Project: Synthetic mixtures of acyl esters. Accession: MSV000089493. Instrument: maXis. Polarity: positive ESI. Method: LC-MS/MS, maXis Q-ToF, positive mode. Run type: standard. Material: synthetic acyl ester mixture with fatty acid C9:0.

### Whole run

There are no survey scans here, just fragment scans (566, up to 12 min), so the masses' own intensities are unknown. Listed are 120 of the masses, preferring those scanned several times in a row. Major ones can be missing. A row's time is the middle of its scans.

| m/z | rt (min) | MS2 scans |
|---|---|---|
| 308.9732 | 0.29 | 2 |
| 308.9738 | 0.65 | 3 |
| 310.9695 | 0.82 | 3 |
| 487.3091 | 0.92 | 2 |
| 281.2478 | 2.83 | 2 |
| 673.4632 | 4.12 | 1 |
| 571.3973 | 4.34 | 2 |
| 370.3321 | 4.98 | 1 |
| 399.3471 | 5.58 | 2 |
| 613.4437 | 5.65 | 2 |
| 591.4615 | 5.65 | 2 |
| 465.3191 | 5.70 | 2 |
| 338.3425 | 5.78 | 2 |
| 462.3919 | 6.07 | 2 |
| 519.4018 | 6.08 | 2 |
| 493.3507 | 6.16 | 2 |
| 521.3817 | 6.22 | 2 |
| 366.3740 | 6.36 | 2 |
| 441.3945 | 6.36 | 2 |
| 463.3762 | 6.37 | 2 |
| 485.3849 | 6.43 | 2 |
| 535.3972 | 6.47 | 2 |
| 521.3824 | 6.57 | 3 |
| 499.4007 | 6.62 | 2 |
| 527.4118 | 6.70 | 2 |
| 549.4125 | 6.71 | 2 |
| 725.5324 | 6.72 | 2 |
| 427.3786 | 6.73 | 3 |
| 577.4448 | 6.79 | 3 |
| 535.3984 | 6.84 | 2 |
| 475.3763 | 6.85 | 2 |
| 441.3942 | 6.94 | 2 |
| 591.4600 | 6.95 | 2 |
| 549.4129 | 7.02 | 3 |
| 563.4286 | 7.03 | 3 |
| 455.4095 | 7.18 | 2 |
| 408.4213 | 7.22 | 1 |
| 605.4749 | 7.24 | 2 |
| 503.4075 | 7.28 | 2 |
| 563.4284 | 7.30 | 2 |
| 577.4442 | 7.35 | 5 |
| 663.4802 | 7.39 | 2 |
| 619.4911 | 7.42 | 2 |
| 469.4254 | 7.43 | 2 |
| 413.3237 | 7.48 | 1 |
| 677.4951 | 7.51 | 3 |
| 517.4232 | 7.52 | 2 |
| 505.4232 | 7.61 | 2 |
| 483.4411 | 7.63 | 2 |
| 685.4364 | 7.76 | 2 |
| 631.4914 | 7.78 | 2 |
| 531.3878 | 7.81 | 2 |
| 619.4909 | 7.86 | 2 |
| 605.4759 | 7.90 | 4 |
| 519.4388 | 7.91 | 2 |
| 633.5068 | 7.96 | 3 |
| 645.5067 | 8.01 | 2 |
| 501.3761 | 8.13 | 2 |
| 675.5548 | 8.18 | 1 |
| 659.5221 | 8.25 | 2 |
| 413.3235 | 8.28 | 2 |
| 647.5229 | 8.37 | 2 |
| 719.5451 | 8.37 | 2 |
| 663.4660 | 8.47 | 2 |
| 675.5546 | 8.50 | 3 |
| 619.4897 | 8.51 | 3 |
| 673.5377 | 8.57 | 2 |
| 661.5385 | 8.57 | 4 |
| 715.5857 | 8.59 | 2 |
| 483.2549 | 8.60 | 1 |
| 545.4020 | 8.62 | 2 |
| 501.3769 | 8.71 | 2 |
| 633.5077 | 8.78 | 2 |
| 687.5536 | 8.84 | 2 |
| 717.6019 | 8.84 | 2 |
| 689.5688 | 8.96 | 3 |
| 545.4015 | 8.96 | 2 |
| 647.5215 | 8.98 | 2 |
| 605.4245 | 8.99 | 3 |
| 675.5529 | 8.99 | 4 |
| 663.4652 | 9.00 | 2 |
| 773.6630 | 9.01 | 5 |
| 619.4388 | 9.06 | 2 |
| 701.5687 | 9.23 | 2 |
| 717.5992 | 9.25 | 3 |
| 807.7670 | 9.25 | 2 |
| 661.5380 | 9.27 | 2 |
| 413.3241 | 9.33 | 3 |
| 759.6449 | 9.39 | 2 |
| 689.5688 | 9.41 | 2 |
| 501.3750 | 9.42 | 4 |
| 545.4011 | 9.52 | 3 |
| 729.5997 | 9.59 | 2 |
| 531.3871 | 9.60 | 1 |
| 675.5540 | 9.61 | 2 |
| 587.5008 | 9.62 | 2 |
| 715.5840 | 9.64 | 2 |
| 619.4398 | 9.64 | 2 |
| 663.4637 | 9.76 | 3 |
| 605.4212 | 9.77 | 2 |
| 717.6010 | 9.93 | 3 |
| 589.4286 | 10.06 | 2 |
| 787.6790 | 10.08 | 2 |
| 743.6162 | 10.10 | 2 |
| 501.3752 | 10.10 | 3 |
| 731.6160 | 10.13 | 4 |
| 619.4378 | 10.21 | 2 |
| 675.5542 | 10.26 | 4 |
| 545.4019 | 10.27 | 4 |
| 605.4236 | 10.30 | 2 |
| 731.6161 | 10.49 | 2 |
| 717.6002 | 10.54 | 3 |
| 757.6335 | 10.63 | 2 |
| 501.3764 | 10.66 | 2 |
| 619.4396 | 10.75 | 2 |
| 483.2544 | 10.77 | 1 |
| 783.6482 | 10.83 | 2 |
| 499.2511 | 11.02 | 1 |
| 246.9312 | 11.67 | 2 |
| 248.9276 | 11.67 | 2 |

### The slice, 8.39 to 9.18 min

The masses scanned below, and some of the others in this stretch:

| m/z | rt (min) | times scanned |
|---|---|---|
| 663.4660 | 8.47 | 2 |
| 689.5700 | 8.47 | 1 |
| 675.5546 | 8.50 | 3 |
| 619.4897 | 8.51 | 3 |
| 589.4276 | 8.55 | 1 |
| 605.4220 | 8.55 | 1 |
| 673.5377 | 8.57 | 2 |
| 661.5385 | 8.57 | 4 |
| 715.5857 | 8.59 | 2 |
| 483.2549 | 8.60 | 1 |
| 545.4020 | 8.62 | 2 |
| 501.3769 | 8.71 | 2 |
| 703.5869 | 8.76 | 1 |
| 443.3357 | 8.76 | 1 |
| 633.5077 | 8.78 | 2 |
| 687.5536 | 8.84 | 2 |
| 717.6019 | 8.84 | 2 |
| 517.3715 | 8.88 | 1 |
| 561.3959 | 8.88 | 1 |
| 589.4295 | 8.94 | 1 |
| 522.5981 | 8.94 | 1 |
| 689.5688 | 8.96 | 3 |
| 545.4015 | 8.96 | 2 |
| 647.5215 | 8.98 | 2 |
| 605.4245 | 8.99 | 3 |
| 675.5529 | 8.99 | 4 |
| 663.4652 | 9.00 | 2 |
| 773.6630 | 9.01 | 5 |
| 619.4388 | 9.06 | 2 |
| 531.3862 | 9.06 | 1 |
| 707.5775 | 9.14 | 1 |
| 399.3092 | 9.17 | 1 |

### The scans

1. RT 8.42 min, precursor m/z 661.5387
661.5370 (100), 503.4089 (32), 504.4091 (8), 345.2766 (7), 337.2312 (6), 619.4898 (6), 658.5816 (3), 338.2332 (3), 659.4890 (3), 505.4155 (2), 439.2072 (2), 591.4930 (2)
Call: Tentative composition C39H74NaO6+.
Peak assignments:
- 661.5370 precursor
- 619.4898 C36H68NaO6+ loss of C3H6
- 503.4089 C30H56NaO4+ loss of C9H18O2
- 345.2766 C21H38NaO2+

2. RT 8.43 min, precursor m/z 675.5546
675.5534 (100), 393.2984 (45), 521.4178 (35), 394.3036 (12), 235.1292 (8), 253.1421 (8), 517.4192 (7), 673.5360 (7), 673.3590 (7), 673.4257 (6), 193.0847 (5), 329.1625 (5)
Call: Tentative composition C42H75O6+. This scan alone may not settle the call.

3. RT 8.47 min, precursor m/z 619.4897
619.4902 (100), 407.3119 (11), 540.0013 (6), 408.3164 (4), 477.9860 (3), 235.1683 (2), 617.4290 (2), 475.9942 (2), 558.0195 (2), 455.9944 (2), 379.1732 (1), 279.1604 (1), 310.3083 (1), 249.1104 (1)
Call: Tentative composition C36H68NaO6+. This scan alone may not settle the call.

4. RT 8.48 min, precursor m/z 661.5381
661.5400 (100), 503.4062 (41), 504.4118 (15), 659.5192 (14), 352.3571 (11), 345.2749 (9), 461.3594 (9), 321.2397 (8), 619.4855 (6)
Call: Tentative composition C39H74NaO6+.
Peak assignments:
- 661.5400 precursor
- 503.4062 C30H56NaO4+ loss of C9H18O2
- 461.3594 C27H50NaO4+
- 321.2397 C18H34NaO3+

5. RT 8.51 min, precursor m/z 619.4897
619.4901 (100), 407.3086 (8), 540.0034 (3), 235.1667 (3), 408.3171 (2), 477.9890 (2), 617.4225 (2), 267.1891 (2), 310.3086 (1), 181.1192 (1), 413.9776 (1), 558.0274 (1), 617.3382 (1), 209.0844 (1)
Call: Tentative composition C36H68NaO6+. This scan alone may not settle the call.

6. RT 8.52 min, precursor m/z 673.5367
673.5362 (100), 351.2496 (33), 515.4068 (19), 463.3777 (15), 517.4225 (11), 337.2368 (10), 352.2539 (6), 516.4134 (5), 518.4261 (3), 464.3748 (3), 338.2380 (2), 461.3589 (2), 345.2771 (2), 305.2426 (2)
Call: Tentative composition C40H74NaO6+. This scan alone may not settle the call.
Peak assignments:
- 673.5362 precursor
- 517.4225 C31H58NaO4+ loss of C9H16O2
- 515.4068 C31H56NaO4+ loss of C9H18O2
- 463.3777 C29H51O4+
- 461.3589 C27H50NaO4+
- 351.2496 C19H36NaO4+
- 345.2771 C21H38NaO2+
- 337.2368 C20H33O4+

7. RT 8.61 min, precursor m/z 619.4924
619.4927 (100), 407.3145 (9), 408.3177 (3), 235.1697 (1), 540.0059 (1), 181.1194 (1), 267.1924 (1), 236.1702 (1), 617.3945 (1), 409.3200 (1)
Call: Tentative composition C36H68NaO6+. This scan alone may not settle the call.
Peak assignments:
- 619.4927 precursor
- 267.1924 C14H28NaO3+
- 235.1697 C15H23O2+
- 181.1194 C9H18NaO2+

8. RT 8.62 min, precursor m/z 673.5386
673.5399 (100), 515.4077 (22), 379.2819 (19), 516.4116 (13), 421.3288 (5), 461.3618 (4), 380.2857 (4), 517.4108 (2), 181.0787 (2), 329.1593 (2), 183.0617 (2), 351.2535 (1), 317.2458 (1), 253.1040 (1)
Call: Tentative composition C40H74NaO6+.
Peak assignments:
- 673.5399 precursor
- 515.4077 C31H56NaO4+ loss of C9H18O2
- 461.3618 C29H49O4+
- 421.3288 C24H46NaO4+
- 379.2819 C21H40NaO4+
- 351.2535 C21H35O4+
- 317.2458 C19H34NaO2+
- 253.1040 C11H18NaO5+

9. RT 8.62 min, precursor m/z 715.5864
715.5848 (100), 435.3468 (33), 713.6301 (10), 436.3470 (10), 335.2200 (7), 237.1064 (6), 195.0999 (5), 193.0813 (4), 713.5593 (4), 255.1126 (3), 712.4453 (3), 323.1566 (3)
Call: Tentative composition C43H80NaO6+. This scan alone may not settle the call.
Peak assignments:
- 715.5848 precursor
- 435.3468 C27H47O4+
- 335.2200 C18H32NaO4+
- 195.0999 C9H16NaO3+

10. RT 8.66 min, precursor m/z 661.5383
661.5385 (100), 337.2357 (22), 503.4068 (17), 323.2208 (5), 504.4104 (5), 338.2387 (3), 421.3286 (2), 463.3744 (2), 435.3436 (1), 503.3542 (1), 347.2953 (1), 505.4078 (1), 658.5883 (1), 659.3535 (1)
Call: C39H74NaO6+; most likely C39H74O6 as [M+Na]+. No structure assigned.
Peak assignments:
- 661.5385 precursor
- 503.4068 C30H56NaO4+ loss of C9H18O2
- 463.3744 C27H52NaO4+ loss of C12H22O2
- 435.3436 C25H48NaO4+
- 421.3286 C24H46NaO4+
- 347.2953 C23H39O2+
- 337.2357 C18H34NaO4+
- 323.2208 C19H31O4+

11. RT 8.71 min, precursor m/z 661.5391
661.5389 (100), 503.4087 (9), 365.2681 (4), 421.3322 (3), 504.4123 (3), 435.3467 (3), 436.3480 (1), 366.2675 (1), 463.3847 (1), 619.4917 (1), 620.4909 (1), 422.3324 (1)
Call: C39H74NaO6+; most likely C39H74O6 as [M+Na]+. No structure assigned. This scan alone may not settle the call.
Peak assignments:
- 661.5389 precursor
- 619.4917 C36H68NaO6+ loss of C3H6
- 503.4087 C30H56NaO4+ loss of C9H18O2
- 435.3467 C27H47O4+
- 421.3322 C26H45O4+
- 365.2681 C22H37O4+

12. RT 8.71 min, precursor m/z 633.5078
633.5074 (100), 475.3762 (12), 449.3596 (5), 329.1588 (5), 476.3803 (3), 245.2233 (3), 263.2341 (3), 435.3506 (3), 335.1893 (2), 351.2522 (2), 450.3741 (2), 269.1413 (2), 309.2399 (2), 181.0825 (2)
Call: Tentative composition C37H70NaO6+. This scan alone may not settle the call.
Peak assignments:
- 633.5074 precursor
- 475.3762 C28H52NaO4+ loss of C9H18O2
- 449.3596 C26H50NaO4+ loss of C11H20O2
- 351.2522 C21H35O4+
- 309.2399 C17H34NaO3+
- 263.2341 C16H32NaO+
- 181.0825 C8H14NaO3+

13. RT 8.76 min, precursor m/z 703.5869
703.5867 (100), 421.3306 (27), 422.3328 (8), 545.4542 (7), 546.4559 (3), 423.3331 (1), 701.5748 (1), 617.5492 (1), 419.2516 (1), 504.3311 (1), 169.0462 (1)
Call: Tentative composition C44H79O6+.
Peak assignments:
- 703.5867 precursor
- 421.3306 C26H45O4+

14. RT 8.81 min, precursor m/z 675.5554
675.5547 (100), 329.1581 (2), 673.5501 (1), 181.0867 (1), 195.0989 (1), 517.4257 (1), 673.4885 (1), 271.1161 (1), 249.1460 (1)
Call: Tentative composition C40H76NaO6+. This scan alone may not settle the call.

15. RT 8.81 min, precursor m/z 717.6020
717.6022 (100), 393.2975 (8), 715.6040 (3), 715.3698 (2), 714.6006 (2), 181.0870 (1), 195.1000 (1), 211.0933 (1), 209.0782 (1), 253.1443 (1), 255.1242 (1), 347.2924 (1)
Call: Tentative composition C43H82NaO6+. This scan alone may not settle the call.
Peak assignments:
- 717.6022 precursor
- 393.2975 C22H42NaO4+
- 347.2924 C21H40NaO2+
- 253.1443 C14H21O4+
- 211.0933 C9H16NaO4+
- 209.0782 C9H14NaO4+
- 195.1000 C9H16NaO3+

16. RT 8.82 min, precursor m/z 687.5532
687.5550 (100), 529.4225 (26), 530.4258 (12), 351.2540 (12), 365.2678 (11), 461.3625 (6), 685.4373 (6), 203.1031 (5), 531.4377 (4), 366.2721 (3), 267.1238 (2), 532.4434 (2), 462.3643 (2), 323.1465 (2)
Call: Tentative composition C41H76NaO6+.
Peak assignments:
- 687.5550 precursor
- 531.4377 C32H60NaO4+ loss of C9H16O2
- 529.4225 C32H58NaO4+ loss of C9H18O2
- 461.3625 C29H49O4+
- 365.2678 C22H37O4+
- 351.2540 C21H35O4+
- 323.1465 C15H24NaO6+

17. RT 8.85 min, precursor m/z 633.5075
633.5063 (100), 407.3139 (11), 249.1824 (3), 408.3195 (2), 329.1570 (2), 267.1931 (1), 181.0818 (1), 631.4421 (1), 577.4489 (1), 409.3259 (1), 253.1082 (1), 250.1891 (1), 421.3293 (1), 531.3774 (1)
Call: Tentative composition C37H70NaO6+. This scan alone may not settle the call.
Peak assignments:
- 633.5063 precursor
- 421.3293 C24H46NaO4+
- 407.3139 C23H44NaO4+
- 267.1931 C14H28NaO3+
- 249.1824 C14H26NaO2+

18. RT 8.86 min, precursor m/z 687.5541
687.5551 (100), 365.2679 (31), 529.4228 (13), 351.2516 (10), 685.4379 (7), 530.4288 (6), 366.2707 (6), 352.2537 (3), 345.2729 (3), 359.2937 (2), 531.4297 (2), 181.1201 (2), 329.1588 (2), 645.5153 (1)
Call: Tentative composition C41H76NaO6+.
Peak assignments:
- 687.5551 precursor
- 529.4228 C32H58NaO4+ loss of C9H18O2
- 365.2679 C22H37O4+
- 359.2937 C24H39O2+
- 351.2516 C19H36NaO4+
- 181.1201 C9H18NaO2+

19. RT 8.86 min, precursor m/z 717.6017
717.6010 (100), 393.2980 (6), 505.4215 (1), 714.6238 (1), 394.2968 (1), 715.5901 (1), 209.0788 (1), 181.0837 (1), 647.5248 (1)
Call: Tentative composition C43H82NaO6+. This scan alone may not settle the call.
Peak assignments:
- 717.6010 precursor
- 505.4215 C30H58NaO4+
- 393.2980 C22H42NaO4+
- 209.0788 C9H14NaO4+
- 181.0837 C8H14NaO3+

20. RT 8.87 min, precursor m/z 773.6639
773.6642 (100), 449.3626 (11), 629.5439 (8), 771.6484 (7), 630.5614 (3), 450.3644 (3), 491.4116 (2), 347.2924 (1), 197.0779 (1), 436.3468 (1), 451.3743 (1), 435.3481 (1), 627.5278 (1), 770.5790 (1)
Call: Tentative composition C47H90NaO6+.

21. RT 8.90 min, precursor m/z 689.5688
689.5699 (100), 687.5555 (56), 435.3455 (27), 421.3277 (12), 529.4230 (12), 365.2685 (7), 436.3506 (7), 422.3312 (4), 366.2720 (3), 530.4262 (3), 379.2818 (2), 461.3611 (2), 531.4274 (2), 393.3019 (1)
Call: Tentative composition C41H78NaO6+. This scan alone may not settle the call.

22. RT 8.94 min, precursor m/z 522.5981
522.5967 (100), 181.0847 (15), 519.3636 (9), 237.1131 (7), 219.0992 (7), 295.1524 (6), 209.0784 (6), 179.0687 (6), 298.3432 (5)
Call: Tentative composition C36H76N+. This scan alone may not settle the call.

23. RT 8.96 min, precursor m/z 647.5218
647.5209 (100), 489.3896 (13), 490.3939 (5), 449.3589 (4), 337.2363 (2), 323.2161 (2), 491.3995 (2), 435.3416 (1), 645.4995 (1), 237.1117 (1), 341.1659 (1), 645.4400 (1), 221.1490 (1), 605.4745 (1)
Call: Tentative composition C38H72NaO6+. This scan alone may not settle the call.

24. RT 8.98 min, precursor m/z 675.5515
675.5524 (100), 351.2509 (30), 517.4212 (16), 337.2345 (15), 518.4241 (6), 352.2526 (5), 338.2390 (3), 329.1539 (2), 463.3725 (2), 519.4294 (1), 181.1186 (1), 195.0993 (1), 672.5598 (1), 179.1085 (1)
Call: Tentative composition C40H76NaO6+.
Peak assignments:
- 675.5524 precursor
- 517.4212 C31H58NaO4+ loss of C9H18O2
- 351.2509 C19H36NaO4+
- 337.2345 C18H34NaO4+

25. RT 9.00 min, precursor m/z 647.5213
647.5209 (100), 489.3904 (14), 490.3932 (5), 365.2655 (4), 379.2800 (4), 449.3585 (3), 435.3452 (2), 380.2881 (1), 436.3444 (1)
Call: Tentative composition C38H72NaO6+.
Peak assignments:
- 647.5209 precursor
- 489.3904 C29H54NaO4+ loss of C9H18O2
- 449.3585 C26H50NaO4+ loss of C12H22O2
- 435.3452 C25H48NaO4+
- 365.2655 C20H38NaO4+

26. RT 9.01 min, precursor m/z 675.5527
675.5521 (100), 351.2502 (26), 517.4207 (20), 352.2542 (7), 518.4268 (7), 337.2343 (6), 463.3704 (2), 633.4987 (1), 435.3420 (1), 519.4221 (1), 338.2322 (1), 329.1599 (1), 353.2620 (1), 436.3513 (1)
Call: Tentative composition C40H76NaO6+. This scan alone may not settle the call.

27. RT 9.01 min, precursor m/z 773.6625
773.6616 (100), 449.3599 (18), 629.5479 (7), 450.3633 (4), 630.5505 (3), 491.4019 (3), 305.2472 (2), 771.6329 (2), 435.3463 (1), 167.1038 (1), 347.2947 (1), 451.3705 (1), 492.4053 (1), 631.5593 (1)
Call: Tentative composition C47H90NaO6+.
Peak assignments:
- 773.6616 precursor
- 629.5479 C39H74NaO4+ loss of C8H16O2
- 449.3599 C26H50NaO4+
- 435.3463 C27H47O4+
- 347.2947 C23H39O2+
- 305.2472 C20H33O2+
- 167.1038 C8H16NaO2+

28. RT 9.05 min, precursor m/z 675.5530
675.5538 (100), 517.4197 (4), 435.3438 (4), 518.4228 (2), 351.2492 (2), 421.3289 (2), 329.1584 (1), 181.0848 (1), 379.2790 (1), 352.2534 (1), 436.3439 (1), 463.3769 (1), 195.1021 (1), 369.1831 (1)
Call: Tentative composition C40H76NaO6+. This scan alone may not settle the call.

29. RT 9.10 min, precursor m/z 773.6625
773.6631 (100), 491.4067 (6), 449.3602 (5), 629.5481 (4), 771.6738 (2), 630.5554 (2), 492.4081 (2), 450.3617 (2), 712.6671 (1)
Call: Tentative composition C47H90NaO6+.
Peak assignments:
- 773.6631 precursor
- 629.5481 C39H74NaO4+ loss of C8H16O2
- 491.4067 C29H56NaO4+
- 449.3602 C26H50NaO4+

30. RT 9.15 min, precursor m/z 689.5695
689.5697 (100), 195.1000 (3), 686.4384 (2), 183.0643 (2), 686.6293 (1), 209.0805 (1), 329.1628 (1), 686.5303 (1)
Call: The ion is C41H78NaO6+. This scan alone may not settle the call.

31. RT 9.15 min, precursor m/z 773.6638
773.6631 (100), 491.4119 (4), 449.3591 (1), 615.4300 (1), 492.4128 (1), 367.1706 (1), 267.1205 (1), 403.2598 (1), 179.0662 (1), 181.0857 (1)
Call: Tentative composition C47H90NaO6+. This scan alone may not settle the call.

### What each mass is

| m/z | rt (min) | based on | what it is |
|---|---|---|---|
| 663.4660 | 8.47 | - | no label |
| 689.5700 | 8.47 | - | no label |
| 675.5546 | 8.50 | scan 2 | tentatively C42H75O6+ |
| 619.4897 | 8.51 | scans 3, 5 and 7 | tentatively C36H68NaO6+ |
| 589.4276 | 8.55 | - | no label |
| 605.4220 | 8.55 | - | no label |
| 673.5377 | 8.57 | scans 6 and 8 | tentatively C40H74NaO6+ |
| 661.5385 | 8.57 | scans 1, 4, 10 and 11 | probably C39H74O6 [M+Na]+ |
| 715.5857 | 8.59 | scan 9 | tentatively C43H80NaO6+ |
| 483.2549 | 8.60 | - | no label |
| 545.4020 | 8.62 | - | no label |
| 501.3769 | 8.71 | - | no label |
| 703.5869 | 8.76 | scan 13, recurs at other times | tentatively C44H79O6+ (perhaps background, or a peak's tail) |
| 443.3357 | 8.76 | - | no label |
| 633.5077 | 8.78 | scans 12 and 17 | tentatively C37H70NaO6+ |
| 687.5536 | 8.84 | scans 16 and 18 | tentatively C41H76NaO6+ |
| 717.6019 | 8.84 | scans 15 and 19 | tentatively C43H82NaO6+ |
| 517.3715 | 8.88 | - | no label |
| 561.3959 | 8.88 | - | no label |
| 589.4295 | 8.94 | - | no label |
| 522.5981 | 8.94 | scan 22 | tentatively C36H76N+ |
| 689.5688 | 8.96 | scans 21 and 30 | tentatively C41H78NaO6+ |
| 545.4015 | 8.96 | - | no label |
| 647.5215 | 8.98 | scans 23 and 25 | tentatively C38H72NaO6+ |
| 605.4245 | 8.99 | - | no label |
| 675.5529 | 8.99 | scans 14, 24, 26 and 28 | tentatively C40H76NaO6+ |
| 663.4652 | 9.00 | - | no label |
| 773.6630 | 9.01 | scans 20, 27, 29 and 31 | tentatively C47H90NaO6+ |
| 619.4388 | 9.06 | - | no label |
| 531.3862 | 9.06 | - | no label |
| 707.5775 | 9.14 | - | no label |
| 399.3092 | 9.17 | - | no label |